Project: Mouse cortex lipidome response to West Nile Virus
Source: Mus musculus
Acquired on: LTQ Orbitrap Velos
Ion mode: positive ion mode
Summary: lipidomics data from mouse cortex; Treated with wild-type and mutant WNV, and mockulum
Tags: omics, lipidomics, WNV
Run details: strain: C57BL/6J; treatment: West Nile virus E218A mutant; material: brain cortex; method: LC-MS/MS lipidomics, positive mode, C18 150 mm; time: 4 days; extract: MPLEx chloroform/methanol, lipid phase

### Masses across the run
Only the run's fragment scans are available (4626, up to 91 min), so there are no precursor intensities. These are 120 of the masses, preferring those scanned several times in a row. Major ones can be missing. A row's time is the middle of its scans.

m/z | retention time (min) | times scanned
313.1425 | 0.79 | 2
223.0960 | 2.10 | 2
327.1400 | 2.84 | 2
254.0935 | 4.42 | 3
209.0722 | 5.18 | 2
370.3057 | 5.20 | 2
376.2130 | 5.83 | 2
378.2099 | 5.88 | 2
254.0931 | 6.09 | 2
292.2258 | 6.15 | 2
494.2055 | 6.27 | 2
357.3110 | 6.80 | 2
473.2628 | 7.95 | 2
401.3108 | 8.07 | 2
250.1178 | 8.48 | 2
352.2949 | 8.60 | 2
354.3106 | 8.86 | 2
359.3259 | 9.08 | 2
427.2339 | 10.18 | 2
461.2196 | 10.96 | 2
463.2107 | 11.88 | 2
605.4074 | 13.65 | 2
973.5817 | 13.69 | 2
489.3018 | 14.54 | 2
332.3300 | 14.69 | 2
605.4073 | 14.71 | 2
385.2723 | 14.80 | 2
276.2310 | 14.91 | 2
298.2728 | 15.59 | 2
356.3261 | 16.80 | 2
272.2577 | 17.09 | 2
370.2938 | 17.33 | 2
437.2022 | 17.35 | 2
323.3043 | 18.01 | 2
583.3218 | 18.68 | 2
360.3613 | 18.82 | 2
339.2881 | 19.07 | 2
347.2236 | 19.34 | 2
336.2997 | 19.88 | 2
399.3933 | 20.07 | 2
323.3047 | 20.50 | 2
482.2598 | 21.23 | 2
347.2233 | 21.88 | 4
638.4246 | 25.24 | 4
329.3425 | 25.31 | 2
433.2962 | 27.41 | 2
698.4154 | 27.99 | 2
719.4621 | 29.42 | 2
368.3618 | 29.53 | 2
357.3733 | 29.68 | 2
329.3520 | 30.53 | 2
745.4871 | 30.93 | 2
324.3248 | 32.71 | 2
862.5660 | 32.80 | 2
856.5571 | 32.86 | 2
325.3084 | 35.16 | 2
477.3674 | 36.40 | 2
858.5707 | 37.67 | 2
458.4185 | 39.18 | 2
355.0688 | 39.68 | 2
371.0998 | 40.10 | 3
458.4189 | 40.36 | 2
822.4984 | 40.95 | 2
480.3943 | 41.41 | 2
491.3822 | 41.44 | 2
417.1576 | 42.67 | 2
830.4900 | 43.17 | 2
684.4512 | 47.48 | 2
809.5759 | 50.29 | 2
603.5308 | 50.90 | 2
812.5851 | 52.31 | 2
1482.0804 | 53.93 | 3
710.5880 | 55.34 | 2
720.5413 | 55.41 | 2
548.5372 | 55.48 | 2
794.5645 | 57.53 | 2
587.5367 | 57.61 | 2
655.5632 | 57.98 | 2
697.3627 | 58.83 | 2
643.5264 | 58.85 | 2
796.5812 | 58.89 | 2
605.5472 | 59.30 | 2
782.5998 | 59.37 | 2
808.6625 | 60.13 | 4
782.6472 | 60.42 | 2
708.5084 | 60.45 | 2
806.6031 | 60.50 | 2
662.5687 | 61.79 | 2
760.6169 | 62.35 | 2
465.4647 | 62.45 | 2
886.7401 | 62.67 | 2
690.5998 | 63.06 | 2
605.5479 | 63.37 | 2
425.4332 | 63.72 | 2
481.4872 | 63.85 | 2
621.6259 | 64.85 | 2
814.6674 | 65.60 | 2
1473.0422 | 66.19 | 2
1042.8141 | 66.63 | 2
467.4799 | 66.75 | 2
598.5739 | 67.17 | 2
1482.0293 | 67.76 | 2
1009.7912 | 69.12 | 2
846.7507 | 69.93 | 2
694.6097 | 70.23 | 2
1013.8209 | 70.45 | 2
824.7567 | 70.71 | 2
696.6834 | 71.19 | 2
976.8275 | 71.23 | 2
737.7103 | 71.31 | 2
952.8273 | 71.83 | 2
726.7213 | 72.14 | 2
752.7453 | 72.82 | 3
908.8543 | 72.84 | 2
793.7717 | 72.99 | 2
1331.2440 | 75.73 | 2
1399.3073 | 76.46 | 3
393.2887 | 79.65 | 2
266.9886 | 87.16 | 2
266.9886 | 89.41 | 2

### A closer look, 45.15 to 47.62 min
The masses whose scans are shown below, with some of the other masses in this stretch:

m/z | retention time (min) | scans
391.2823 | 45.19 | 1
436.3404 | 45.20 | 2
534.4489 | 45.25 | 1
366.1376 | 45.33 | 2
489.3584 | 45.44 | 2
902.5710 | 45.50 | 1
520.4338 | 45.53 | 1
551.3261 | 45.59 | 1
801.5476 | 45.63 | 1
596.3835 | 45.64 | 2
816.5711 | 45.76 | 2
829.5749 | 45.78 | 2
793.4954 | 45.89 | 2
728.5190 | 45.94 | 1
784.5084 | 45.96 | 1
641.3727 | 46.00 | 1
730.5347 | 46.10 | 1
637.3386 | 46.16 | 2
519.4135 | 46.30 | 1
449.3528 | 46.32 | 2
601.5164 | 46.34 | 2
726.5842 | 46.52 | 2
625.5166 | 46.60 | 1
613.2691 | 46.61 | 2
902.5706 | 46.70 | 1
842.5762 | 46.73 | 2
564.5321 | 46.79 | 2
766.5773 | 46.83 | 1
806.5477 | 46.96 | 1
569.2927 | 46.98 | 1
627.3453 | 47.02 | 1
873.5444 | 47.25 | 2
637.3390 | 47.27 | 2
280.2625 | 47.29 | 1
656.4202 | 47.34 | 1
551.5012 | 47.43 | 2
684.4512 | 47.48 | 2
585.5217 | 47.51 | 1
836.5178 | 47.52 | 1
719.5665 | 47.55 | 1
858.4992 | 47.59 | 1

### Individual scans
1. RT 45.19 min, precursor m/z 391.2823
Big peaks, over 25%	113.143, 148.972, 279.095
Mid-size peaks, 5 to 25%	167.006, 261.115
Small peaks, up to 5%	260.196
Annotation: Ion formula probably C24H39O4+. This scan alone may not settle the call. Much of the strong signal is not assigned to this ion.

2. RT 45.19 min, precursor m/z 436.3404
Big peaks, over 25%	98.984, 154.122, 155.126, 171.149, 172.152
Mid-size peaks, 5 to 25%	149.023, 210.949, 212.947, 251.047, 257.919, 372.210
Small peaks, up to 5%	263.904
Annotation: Ion formula probably C26H46NO4+. This scan alone may not settle the call. Much of the strong signal is not assigned to this ion.

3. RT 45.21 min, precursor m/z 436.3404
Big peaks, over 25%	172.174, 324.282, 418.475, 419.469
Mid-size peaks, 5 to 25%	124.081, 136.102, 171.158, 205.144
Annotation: Ion formula probably C26H46NO4+.

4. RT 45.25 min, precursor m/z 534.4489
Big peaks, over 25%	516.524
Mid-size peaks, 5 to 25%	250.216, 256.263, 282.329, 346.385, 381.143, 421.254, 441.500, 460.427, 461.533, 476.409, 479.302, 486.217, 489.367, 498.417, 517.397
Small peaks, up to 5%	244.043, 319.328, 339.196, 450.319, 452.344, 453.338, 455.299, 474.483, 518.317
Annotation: Ion formula probably C33H60NO4+. This scan alone may not settle the call.

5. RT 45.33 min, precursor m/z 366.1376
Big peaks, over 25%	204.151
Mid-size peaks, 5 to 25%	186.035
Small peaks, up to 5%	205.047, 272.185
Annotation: Ion formula C14H24NO10+; adduct and structure open. This scan alone may not settle the call. Much of the strong signal is not assigned to this ion.

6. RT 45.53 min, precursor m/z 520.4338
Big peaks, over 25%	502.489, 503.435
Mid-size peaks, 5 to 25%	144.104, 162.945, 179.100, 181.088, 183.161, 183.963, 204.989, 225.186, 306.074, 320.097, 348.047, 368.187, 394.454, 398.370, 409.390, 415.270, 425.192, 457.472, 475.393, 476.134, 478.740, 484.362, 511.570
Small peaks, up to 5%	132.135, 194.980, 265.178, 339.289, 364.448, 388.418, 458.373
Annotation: Ion formula probably C32H58NO4+.

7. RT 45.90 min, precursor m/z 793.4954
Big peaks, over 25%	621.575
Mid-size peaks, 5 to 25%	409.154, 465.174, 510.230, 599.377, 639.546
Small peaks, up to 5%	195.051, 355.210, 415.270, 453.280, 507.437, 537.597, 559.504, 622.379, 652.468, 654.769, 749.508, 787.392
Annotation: Ion formula C42H75NaO10P+; adduct and structure open. This scan alone may not settle the call.

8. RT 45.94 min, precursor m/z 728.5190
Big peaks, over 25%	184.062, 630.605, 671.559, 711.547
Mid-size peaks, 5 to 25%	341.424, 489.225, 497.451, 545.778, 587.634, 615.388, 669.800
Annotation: Ion formula probably C40H75NO8P+. This scan alone may not settle the call.

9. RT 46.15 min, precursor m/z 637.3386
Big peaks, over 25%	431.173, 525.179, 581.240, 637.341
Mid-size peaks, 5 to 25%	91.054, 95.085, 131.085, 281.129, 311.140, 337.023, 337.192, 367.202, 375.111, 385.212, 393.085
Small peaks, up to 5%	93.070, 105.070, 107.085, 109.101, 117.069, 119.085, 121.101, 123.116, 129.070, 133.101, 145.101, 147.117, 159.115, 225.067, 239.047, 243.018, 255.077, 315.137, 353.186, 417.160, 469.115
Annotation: Low-mass fragments fit 145.101 C11H13+, 131.085 C10H11+, 119.085 C9H11+, 117.069 C9H9+, 109.101 C8H13+, 105.070 C8H9+, 95.085 C7H11+, 93.070 C7H9+, 91.054 C7H7+.

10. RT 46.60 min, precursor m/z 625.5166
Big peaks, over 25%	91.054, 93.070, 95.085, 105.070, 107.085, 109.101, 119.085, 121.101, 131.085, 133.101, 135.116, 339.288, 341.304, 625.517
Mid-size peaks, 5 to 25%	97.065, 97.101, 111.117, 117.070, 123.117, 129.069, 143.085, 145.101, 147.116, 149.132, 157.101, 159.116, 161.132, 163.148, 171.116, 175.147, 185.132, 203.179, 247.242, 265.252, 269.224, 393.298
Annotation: Ion C41H69O4+, likely [M+H-H2O]+ of C41H70O5; structure open.
Peaks:
  91.054 = C7H7+
  93.070 = C7H9+
  95.085 = C7H11+
  97.065 = C6H9O+
  97.101 = C7H13+
  105.070 = C8H9+
  107.085 = C8H11+
  109.101 = C8H13+
  111.117 = C8H15+
  117.070 = C9H9+
  119.085 = C9H11+
  121.101 = C9H13+
  123.117 = C9H15+
  129.069 = C10H9+
  131.085 = C10H11+
  133.101 = C10H13+
  135.116 = C10H15+
  143.085 = C11H11+
  145.101 = C11H13+
  147.116 = C11H15+
  149.132 = C11H17+
  157.101 = C12H13+
  159.116 = C12H15+
  161.132 = C12H17+
  163.148 = C12H19+
  171.116 = C13H15+
  175.147 = C13H19+
  185.132 = C14H17+
  203.179 = C15H23+
  247.242 = C18H31+
  265.252 = C18H33O+
  339.288 = C21H39O3+
  341.304 = C21H41O3+
  393.298 = C24H41O4+
  625.517 = precursor

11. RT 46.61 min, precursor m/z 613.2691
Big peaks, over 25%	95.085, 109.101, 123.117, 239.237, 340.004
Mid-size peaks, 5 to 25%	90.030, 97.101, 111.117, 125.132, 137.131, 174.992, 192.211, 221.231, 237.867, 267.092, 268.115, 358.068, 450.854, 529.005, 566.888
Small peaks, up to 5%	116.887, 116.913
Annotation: Low-mass fragments fit 125.132 C9H17+, 123.117 C9H15+, 111.117 C8H15+, 109.101 C8H13+, 97.101 C7H13+, 95.085 C7H11+.

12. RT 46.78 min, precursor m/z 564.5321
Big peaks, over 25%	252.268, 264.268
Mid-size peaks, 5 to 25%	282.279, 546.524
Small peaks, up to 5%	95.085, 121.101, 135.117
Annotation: Lipid: Cer 18:1;O2/18:1 (C36H69NO3, [M+H]+). Double-bond positions are not determined.
Peaks:
  252.268 = C17H34N+
  264.268 = C18H34N+
  282.279 = C18H36NO+
  546.524 = C36H68NO2+ (loss of H2O)

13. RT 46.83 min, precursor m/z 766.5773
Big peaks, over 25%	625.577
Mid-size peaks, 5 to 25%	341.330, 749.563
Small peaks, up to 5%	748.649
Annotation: Tentatively the lipid HexCer 36:1;O3 (C42H81NO9, [M+Na]+). This ion alone may not settle the call.
Peaks:
  625.577 = C39H77O5+ (loss of C3H4NNaO4)

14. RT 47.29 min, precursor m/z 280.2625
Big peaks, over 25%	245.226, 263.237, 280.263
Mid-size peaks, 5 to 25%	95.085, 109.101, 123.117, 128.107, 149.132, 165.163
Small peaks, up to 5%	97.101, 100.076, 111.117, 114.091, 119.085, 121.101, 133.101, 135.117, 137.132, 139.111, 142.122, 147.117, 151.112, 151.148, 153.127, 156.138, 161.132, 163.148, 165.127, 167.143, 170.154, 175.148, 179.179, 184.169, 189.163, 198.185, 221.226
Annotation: Ion formula C18H34NO+; adduct and structure open.
Peaks:
  95.085 = C7H11+ (loss of C11H23NO)
  97.101 = C7H13+ (loss of C11H21NO)
  109.101 = C8H13+ (loss of C10H21NO)
  114.091 = C6H12NO+ (loss of C12H22)
  121.101 = C9H13+ (loss of C9H21NO)
  123.117 = C9H15+ (loss of C9H19NO)
  128.107 = C7H14NO+ (loss of C11H20)
  133.101 = C10H13+
  135.117 = C10H15+ (loss of C8H19NO)
  137.132 = C10H17+ (loss of C8H17NO)
  142.122 = C8H16NO+ (loss of C10H18)
  147.117 = C11H15+
  149.132 = C11H17+ (loss of C7H17NO)
  151.148 = C11H19+ (loss of C7H15NO)
  156.138 = C9H18NO+ (loss of C9H16)
  163.148 = C12H19+ (loss of C6H15NO)
  165.163 = C12H21+ (loss of C6H13NO)
  170.154 = C10H20NO+ (loss of C8H14)
  179.179 = C13H23+ (loss of C5H11NO)
  184.169 = C11H22NO+ (loss of C7H12)
  198.185 = C12H24NO+ (loss of C6H10)
  245.226 = C18H29+ (loss of H2O + NH3)
  263.237 = C18H31O+ (loss of NH3)
  280.263 = precursor

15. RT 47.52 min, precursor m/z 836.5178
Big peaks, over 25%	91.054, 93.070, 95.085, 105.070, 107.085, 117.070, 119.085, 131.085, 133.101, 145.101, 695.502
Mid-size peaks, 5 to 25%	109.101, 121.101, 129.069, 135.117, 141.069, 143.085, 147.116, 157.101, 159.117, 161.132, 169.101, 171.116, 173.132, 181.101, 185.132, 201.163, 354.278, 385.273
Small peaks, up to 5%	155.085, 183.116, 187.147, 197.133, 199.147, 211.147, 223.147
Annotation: Level 3: PE 44:12 | C49H74NO8P | [M+H]+.
Peaks:
  91.054 = C7H7+
  93.070 = C7H9+
  95.085 = C7H11+
  105.070 = C8H9+
  107.085 = C8H11+
  109.101 = C8H13+
  117.070 = C9H9+
  119.085 = C9H11+
  121.101 = C9H13+
  129.069 = C10H9+
  131.085 = C10H11+
  133.101 = C10H13+
  135.117 = C10H15+
  141.069 = C11H9+
  143.085 = C11H11+
  145.101 = C11H13+
  147.116 = C11H15+
  157.101 = C12H13+
  159.117 = C12H15+
  161.132 = C12H17+
  169.101 = C13H13+
  171.116 = C13H15+
  173.132 = C13H17+
  181.101 = C14H13+
  185.132 = C14H17+
  199.147 = C15H19+
  201.163 = C15H21+
  211.147 = C16H19+
  385.273 = C25H37O3+
  695.502 = C47H67O4+ (loss of C2H8NO4P)

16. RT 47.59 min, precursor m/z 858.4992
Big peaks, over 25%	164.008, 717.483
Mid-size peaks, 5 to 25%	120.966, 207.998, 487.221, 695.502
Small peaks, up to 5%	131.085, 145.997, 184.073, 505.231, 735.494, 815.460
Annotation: Comes out with scan 15, and the two masses fit one molecule, C49H74NO8P, as [M+H]+ there and [M+Na]+ here. Probably PE 44:12, C49H74NO8P, as [M+Na]+.
Peaks:
  164.008 = C2H8NNaO4P+
  207.998 = C3H8NNaO6P+
  487.221 = C25H37NaO6P+
  717.483 = C47H66NaO4+ (loss of C2H8NO4P)
  815.460 = C47H69NaO8P+ (loss of C2H5N)

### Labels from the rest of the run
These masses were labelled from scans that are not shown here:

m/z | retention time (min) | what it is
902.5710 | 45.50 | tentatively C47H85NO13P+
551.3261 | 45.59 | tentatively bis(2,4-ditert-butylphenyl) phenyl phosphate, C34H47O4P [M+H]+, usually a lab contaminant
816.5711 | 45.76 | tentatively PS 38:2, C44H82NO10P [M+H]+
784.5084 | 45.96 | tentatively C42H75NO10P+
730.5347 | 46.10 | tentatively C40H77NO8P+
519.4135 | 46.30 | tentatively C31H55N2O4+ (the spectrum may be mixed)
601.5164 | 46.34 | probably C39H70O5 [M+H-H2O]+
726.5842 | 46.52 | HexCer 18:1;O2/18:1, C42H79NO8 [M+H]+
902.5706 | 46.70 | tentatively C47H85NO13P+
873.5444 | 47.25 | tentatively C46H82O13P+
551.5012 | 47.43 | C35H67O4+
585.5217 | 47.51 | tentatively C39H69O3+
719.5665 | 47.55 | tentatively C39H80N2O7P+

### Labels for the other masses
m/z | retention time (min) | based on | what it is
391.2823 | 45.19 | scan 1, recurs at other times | tentatively C24H39O4+ (the spectrum may be mixed) (perhaps background, or a peak's tail)
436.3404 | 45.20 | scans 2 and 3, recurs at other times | tentatively C26H46NO4+ (the spectrum may be mixed) (perhaps background, or a peak's tail)
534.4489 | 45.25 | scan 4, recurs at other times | tentatively C33H60NO4+ (perhaps background, or a peak's tail)
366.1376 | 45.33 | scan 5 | probably C14H24NO10+ (the spectrum may be mixed)
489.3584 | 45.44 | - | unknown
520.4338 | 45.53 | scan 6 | tentatively C32H58NO4+
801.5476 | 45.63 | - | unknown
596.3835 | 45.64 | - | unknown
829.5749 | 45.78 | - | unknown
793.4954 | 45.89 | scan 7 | probably C42H75NaO10P+
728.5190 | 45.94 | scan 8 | tentatively C40H75NO8P+
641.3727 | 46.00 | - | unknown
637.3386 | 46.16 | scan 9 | unknown
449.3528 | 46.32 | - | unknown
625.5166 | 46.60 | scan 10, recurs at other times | probably C41H70O5 [M+H-H2O]+ (perhaps background, or a peak's tail)
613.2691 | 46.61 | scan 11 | unknown
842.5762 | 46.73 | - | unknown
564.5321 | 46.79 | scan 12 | Cer 18:1;O2/18:1, C36H69NO3 [M+H]+
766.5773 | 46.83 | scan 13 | tentatively HexCer 36:1;O3, C42H81NO9 [M+Na]+
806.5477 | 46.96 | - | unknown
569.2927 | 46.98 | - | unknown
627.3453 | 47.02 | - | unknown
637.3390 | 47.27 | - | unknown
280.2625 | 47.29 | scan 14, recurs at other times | C18H34NO+ (perhaps background, or a peak's tail)
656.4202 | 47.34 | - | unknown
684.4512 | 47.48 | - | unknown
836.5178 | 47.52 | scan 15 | PE 44:12, C49H74NO8P [M+H]+
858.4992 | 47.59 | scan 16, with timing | probably [M+Na]+ of the molecule that gives 836.5178 (PE 44:12)

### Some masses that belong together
- At 47.52 min, 2 masses probably come from one molecule, PE 44:12 (C49H74NO8P): 836.5178 [M+H]+ and 858.4992 [M+Na]+.